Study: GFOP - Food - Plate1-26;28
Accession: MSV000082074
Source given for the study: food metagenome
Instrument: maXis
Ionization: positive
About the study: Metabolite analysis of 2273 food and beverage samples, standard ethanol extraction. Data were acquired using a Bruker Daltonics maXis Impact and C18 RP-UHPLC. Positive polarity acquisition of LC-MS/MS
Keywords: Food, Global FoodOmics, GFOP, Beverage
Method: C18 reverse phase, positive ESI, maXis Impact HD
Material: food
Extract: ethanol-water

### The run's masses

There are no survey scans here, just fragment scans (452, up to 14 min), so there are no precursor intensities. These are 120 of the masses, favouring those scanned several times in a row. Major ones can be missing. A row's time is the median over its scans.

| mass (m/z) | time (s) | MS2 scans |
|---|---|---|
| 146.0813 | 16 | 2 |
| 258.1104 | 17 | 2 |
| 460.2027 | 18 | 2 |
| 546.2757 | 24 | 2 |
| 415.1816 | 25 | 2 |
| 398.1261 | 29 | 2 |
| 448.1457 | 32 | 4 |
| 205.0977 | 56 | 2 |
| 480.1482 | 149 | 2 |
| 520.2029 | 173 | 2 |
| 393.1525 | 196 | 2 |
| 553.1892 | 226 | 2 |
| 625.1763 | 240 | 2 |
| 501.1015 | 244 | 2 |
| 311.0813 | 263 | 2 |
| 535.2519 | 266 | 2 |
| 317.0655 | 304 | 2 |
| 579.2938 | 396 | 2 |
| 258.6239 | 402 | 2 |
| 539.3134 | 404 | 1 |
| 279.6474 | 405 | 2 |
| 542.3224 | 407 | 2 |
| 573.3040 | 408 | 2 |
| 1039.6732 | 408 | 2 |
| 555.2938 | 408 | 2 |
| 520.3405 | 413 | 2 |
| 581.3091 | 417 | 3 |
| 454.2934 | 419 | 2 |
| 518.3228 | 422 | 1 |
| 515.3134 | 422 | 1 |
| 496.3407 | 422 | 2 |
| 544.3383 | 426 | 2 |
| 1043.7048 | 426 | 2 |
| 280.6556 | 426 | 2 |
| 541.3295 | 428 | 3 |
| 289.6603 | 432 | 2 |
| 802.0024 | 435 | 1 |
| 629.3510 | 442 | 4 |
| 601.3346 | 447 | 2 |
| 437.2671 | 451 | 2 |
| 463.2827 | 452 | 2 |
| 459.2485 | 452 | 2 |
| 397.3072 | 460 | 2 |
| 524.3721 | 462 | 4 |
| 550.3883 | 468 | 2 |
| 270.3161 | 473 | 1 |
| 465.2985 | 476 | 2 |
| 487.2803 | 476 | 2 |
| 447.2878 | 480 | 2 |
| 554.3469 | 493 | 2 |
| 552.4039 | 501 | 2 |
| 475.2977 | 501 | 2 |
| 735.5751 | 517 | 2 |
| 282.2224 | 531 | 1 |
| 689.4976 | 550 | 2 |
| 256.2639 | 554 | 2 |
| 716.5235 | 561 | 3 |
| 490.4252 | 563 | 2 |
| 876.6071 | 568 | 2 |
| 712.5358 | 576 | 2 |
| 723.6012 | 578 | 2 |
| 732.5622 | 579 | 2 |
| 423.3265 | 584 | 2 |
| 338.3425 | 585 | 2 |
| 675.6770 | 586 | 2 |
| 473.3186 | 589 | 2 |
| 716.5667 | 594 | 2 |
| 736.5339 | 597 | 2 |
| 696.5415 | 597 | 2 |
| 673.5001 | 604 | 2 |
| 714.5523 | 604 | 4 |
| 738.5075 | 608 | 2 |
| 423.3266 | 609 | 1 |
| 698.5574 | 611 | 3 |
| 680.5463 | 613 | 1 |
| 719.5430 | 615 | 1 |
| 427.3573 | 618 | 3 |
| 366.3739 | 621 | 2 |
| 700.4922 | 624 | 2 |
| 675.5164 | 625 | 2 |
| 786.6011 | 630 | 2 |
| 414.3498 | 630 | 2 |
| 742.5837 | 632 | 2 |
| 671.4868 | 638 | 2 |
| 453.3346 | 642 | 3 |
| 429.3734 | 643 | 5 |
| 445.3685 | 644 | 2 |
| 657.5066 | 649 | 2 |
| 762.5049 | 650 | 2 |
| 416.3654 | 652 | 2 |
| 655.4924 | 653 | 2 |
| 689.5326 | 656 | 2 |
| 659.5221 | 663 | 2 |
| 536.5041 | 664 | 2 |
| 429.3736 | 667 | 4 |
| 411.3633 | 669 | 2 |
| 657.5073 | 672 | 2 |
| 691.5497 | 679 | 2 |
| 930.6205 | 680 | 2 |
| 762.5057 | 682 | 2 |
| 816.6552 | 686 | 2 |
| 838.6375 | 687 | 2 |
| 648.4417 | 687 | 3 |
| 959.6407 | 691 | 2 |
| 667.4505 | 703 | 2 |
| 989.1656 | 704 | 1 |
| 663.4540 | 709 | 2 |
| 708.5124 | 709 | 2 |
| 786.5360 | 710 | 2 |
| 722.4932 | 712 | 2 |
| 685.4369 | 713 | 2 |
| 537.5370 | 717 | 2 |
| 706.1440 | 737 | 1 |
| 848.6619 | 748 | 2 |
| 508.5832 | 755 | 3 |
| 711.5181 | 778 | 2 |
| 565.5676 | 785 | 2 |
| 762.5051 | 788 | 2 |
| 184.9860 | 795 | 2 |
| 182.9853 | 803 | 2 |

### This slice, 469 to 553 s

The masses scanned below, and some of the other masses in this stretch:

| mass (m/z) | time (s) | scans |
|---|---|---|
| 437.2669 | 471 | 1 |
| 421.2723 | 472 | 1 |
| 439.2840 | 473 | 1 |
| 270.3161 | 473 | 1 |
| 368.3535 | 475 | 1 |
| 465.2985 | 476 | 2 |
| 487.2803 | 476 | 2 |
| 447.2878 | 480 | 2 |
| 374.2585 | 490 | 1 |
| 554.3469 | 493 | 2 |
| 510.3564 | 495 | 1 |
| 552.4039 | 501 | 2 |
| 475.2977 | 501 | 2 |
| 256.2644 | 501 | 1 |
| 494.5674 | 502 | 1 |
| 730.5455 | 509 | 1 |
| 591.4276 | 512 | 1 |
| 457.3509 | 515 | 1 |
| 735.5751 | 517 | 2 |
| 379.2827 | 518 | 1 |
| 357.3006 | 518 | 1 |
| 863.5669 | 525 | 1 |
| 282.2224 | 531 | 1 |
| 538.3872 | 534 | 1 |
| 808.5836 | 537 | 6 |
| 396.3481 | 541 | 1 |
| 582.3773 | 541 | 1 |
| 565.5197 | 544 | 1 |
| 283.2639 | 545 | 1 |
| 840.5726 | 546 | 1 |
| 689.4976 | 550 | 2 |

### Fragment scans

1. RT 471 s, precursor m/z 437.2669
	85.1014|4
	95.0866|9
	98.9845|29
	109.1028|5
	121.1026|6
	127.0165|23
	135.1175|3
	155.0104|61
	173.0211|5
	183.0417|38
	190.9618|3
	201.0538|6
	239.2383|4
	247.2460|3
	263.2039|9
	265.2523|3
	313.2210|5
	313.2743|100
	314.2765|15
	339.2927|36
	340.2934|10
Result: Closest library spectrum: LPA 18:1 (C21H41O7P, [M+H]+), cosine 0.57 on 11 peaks; too weak to name it.

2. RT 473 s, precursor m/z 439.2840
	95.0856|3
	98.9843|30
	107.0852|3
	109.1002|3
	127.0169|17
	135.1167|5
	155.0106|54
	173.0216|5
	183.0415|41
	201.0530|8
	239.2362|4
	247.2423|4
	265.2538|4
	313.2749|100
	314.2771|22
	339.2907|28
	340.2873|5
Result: [M+H]+ of C21H43O7P; a weak lead is CCCCCCCCCCCCCCCC(=O)OCC(O)COP(=O)(O)OCC or something close to it. Estimated probability 0.68. Class: Glycerophospholipids.
Peak assignments:
- 339.2907 = C21H39O3+
- 313.2749 = C19H37O3+
- 265.2538 = C18H33O+
- 247.2423 = C18H31+
- 201.0530 = C5H14O6P+
- 183.0415 = C5H12O5P+
- 173.0216 = C3H10O6P+
- 155.0106 = C3H8O5P+
- 135.1167 = C10H15+
- 98.9843 = H4O4P+

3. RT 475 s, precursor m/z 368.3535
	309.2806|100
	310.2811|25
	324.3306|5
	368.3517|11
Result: C23H46NO2+; most likely C23H46NO2 as [M]+. No structure assigned.

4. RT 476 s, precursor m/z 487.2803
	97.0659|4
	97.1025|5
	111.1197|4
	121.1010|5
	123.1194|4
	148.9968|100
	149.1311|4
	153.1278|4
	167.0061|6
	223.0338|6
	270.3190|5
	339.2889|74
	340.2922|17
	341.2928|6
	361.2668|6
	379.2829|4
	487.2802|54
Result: C23H45NaO7P+; most likely C23H45O7P as [M+Na]+. No structure assigned. Estimated probability 0.86. Class: Glycerophospholipids. This scan alone may not settle the call.
Peak assignments:
- 487.2802 = C23H45NaO7P+ precursor
- 379.2829 = C21H40NaO4+
- 339.2889 = C21H39O3+
- 223.0338 = C5H13NaO6P+
- 148.9968 = C2H7NaO4P+
- 121.1010 = C9H13+

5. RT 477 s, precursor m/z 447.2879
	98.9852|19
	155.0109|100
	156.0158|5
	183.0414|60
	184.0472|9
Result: A weak lead: LPA 20:1, C23H45O7P, [M+H-H2O]+. Another ion of the same compound would help confirm this. Estimated probability 0.54.
Peak assignments:
- 183.0414 = C5H12O5P+
- 155.0109 = C3H8O5P+
- 98.9852 = H4O4P+

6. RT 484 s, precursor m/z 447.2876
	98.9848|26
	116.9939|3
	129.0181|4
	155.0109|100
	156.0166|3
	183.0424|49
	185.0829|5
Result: A weak lead: LPA 20:1, C23H45O7P, [M+H-H2O]+. Another ion of the same compound would help confirm this. Estimated probability 0.53.
Peak assignments:
- 183.0424 = C5H12O5P+
- 155.0109 = C3H8O5P+
- 98.9848 = H4O4P+

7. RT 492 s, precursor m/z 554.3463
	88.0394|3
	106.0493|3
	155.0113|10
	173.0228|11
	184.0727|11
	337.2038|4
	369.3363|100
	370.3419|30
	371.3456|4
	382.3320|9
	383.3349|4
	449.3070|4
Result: Likely the lipid LPS 20:0 (C26H52NO9P, [M+H]+). Estimated probability 0.78.
Peak assignments:
- 382.3320 = C23H44NO3+
- 369.3363 = C23H45O3+
- 184.0727 = C5H15NO4P+
- 155.0113 = C3H8O5P+

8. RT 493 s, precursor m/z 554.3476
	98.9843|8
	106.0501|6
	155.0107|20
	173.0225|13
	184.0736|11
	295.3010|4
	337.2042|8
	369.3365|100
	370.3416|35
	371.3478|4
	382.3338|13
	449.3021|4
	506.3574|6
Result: Likely the lipid LPS 20:0 (C26H52NO9P, [M+H]+). Estimated probability 0.77.
Peak assignments:
- 449.3021 = C23H46O6P+
- 369.3365 = C23H45O3+
- 295.3010 = C20H39O+
- 184.0736 = C5H15NO4P+
- 155.0107 = C3H8O5P+
- 106.0501 = C3H8NO3+
- 98.9843 = H4O4P+

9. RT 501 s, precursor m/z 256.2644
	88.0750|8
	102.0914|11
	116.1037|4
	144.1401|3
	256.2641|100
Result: C16H34NO+; most likely C16H33NO as [M+H]+. No structure assigned. This scan alone may not settle the call. Estimated probability 0.85.
Candidates for C16H33NO [M+H]+, with the chance of each:
- Palmitamide, CCCCCCCCCCCCCCCC(N)=O: 0.26
- N,N-dimethyltetradecanamide, CCCCCCCCCCCCCC(=O)N(C)C: 0.09
- other: 0.65
Peak assignments:
- 256.2641 = C16H34NO+ precursor
- 102.0914 = C5H12NO+
- 88.0750 = C4H10NO+

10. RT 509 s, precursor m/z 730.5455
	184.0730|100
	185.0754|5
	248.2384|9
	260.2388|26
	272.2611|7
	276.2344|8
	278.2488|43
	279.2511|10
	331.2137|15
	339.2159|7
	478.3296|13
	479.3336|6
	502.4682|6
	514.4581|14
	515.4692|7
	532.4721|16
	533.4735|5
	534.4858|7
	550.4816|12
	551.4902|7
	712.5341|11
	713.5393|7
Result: Neutral losses: H2O to 712.5341, C6H12O6 to 550.4816.

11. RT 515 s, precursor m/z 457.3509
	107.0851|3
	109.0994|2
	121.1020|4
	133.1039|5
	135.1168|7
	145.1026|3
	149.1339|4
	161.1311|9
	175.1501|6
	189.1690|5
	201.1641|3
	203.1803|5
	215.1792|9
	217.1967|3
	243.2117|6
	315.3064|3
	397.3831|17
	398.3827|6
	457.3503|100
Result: Ion formula C24H50NaO6+; adduct and structure open. Another ion of the same compound would help confirm this.

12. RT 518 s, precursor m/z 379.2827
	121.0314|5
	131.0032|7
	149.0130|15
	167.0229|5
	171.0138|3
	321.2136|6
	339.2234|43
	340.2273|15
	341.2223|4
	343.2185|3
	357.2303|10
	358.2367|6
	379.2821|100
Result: Ion formula C21H40NaO4+; adduct and structure open. Another ion of the same compound would help confirm this.

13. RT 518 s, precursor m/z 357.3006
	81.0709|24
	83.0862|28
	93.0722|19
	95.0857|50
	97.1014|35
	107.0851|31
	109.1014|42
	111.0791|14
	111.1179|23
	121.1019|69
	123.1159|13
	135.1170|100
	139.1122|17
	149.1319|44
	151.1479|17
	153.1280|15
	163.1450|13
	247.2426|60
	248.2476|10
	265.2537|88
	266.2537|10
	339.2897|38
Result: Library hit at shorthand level: MG 18:1 | C21H40O4 | [M+H]+.
Peak assignments:
- 339.2897 = C21H39O3+ loss of H2O
- 265.2537 = C18H33O+ loss of C3H8O3
- 247.2426 = C18H31+
- 153.1280 = C10H17O+
- 151.1479 = C11H19+
- 149.1319 = C11H17+
- 139.1122 = C9H15O+
- 135.1170 = C10H15+
- 121.1019 = C9H13+
- 111.1179 = C8H15+
- 109.1014 = C8H13+
- 107.0851 = C8H11+
- 97.1014 = C7H13+
- 95.0857 = C7H11+
- 83.0862 = C6H11+
- 81.0709 = C6H9+

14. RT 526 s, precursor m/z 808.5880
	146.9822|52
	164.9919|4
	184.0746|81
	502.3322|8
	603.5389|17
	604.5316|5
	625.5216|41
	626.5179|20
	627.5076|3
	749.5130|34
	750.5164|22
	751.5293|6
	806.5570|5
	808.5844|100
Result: Ion formula probably C44H84NNaO8P+. Another ion of the same compound would help confirm this. Estimated probability 0.80.
Peak assignments:
- 808.5844 = C44H84NNaO8P+ precursor
- 750.5164 = C41H76NaO8P+•
- 749.5130 = C41H75NaO8P+ loss of C3H9N
- 625.5216 = C41H69O4+
- 604.5316 = C38H70NO4+
- 603.5389 = C42H69NO+•
- 184.0746 = C5H15NO4P+
- 164.9919 = C2H7NaO5P+
- 146.9822 = C2H5NaO4P+

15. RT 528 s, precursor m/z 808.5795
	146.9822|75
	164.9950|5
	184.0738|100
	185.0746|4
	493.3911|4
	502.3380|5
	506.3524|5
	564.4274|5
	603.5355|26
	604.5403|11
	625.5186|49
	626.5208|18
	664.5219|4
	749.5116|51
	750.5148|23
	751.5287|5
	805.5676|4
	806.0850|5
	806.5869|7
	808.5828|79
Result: A weak lead: PC 38:6, C46H80NO8P, [M+H]+. What was isolated is the M+2 isotope of that ion. Estimated probability 0.52.

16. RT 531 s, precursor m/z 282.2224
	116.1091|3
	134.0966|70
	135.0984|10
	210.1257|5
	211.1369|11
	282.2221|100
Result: [M+H]+ of C20H27N; best candidate, uncertain: N-phenyl-4-(2,4,4-trimethylpentan-2-yl)aniline, CC(C)(C)CC(C)(C)c1ccc(Nc2ccccc2)cc1. Estimated probability 0.58. Class: Benzene and substituted derivatives.
Candidates for C20H27N [M+H]+, with the chance of each:
- N-phenyl-4-(2,4,4-trimethylpentan-2-yl)aniline, CC(C)(C)CC(C)(C)c1ccc(Nc2ccccc2)cc1: 0.58
- DBDPA, CC(C)(C)c1ccc(Nc2ccc(C(C)(C)C)cc2)cc1: 0.10
- 4-(2-methylheptan-2-yl)-N-phenylaniline, CCCCCC(C)(C)c1ccc(Nc2ccccc2)cc1: 0.06
- other: 0.26
Peak assignments:
- 282.2221 = C20H28N+ precursor
- 134.0966 = C9H12N+

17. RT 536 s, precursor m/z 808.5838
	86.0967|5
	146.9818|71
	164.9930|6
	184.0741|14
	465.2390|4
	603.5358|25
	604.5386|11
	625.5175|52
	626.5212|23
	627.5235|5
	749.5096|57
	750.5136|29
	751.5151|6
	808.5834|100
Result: C44H84NNaO8P+; most likely C44H84NO8P as [M+Na]+. No structure assigned. Estimated probability 0.70. Class: Glycerophospholipids.
Peak assignments:
- 808.5834 = C44H84NNaO8P+ precursor
- 749.5096 = C41H75NaO8P+ loss of C3H9N
- 603.5358 = C39H71O4+
- 465.2390 = C23H39NaO6P+
- 164.9930 = C2H7NaO5P+
- 146.9818 = C2H5NaO4P+
- 86.0967 = C5H12N+

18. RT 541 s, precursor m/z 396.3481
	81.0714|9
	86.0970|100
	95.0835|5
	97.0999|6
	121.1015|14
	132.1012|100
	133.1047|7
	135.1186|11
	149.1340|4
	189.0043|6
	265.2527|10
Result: A weak lead: FA 18:1 amide of leucine, C24H45NO3, [M+H]+. This scan alone may not settle the call. Estimated probability 0.61.
Peak assignments:
- 265.2527 = C18H33O+
- 132.1012 = C6H14NO2+
- 121.1015 = C9H13+
- 86.0970 = C5H12N+

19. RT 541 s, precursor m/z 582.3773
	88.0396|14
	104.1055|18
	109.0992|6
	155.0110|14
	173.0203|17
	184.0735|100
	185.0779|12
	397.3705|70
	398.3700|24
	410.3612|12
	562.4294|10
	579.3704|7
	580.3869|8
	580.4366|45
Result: Ion formula C28H57NO9P+; adduct and structure open. This scan alone may not settle the call.

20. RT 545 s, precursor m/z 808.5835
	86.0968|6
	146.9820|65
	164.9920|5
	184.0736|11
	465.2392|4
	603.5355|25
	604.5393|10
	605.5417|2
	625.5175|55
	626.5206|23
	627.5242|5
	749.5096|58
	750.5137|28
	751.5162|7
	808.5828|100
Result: C44H84NNaO8P+; most likely C44H84NO8P as [M+Na]+. No structure assigned. Estimated probability 0.71.
Peak assignments:
- 808.5828 = C44H84NNaO8P+ precursor
- 749.5096 = C41H75NaO8P+ loss of C3H9N
- 465.2392 = C23H39NaO6P+
- 164.9920 = C2H7NaO5P+
- 146.9820 = C2H5NaO4P+
- 86.0968 = C5H12N+

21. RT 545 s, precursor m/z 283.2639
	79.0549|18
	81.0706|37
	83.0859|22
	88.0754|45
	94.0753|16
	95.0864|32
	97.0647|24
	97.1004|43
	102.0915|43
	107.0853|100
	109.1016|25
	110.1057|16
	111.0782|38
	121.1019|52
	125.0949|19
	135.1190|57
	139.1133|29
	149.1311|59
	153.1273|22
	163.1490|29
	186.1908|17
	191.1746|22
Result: Ion formula C18H35O2+; adduct and structure open. This scan alone may not settle the call.

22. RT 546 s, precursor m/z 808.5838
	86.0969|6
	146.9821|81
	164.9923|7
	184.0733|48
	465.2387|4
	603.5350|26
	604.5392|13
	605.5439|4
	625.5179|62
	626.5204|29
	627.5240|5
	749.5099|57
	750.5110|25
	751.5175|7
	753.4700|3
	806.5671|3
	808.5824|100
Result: Ion formula C44H84NNaO8P+; adduct and structure open. Estimated probability 0.95. Class: Glycerophospholipids.
Peak assignments:
- 808.5824 = C44H84NNaO8P+ precursor
- 749.5099 = C41H75NaO8P+ loss of C3H9N
- 465.2387 = C23H39NaO6P+
- 164.9923 = C2H7NaO5P+
- 146.9821 = C2H5NaO4P+
- 86.0969 = C5H12N+

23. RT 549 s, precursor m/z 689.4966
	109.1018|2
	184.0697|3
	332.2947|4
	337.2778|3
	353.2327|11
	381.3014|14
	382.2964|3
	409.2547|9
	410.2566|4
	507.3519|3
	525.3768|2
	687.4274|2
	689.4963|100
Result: Ion formula probably C39H70NaO8+. This scan alone may not settle the call.

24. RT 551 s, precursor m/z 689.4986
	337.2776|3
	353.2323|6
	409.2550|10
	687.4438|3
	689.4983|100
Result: Ion formula probably C39H70NaO8+. This scan alone may not settle the call.

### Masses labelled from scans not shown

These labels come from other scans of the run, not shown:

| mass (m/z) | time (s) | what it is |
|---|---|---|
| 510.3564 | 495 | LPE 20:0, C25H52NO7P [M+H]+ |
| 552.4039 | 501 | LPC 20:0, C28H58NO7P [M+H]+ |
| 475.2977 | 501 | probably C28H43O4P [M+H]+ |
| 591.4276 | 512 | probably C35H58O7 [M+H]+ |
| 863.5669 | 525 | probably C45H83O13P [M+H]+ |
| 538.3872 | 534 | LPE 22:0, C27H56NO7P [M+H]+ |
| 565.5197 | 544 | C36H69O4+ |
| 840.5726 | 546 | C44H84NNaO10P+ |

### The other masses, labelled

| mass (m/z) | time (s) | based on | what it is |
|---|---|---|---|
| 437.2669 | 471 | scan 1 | unknown |
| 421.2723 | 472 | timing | probably [M+H-H2O]+ of the molecule that gives 439.2840 (tentatively CCCCCCCCCCCCCCCC(=O)OCC(O)COP(=O)(O)OCC or an isomer) |
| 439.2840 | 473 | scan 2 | tentatively CCCCCCCCCCCCCCCC(=O)OCC(O)COP(=O)(O)OCC or an isomer, C21H43O7P [M+H]+ |
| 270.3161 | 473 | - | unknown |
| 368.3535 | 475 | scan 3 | probably C23H46NO2 [M]+ |
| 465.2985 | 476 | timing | probably [M+H]+ of the molecule that gives 447.2878 (tentatively LPA 20:1) |
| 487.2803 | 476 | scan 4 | probably C23H45O7P [M+Na]+ |
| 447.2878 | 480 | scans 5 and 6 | tentatively LPA 20:1, C23H45O7P [M+H-H2O]+ |
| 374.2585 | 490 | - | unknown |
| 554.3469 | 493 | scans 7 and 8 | likely LPS 20:0, C26H52NO9P [M+H]+ |
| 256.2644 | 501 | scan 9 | probably C16H33NO [M+H]+ |
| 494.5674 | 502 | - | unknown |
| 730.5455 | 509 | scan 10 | unknown |
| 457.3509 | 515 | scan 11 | probably C24H50NaO6+ |
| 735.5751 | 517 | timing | probably [2M+Na]+ of the molecule that gives 357.3006 (putatively MG 18:1) |
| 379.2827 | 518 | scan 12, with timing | probably [M+Na]+ of the molecule that gives 357.3006 (putatively MG 18:1) |
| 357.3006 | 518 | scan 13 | putatively MG 18:1, C21H40O4 [M+H]+ |
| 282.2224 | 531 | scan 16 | tentatively N-phenyl-4-(2,4,4-trimethylpentan-2-yl)aniline, C20H27N [M+H]+, usually a lab contaminant |
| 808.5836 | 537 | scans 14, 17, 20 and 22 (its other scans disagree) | probably C44H84NO8P [M+Na]+ |
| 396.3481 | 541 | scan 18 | tentatively FA 18:1 amide of leucine, C24H45NO3 [M+H]+ |
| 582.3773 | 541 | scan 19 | probably C28H57NO9P+ |
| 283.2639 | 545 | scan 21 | probably C18H35O2+ |
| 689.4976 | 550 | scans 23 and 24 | tentatively C39H70NaO8+ |

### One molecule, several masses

- At 473 s, 2 masses probably come from one molecule, tentatively CCCCCCCCCCCCCCCC(=O)OCC(O)COP(=O)(O)OCC or an isomer (C21H43O7P): 439.2840 [M+H]+ and 421.2723 [M+H-H2O]+.
- At 480 s, 2 masses probably come from one molecule, tentatively LPA 20:1 (C23H45O7P): 447.2878 [M+H-H2O]+ and 465.2985 [M+H]+.
- At 518 s, 3 masses probably come from one molecule, putatively MG 18:1 (C21H40O4): 357.3006 [M+H]+, 379.2827 [M+Na]+ and 735.5751 [2M+Na]+.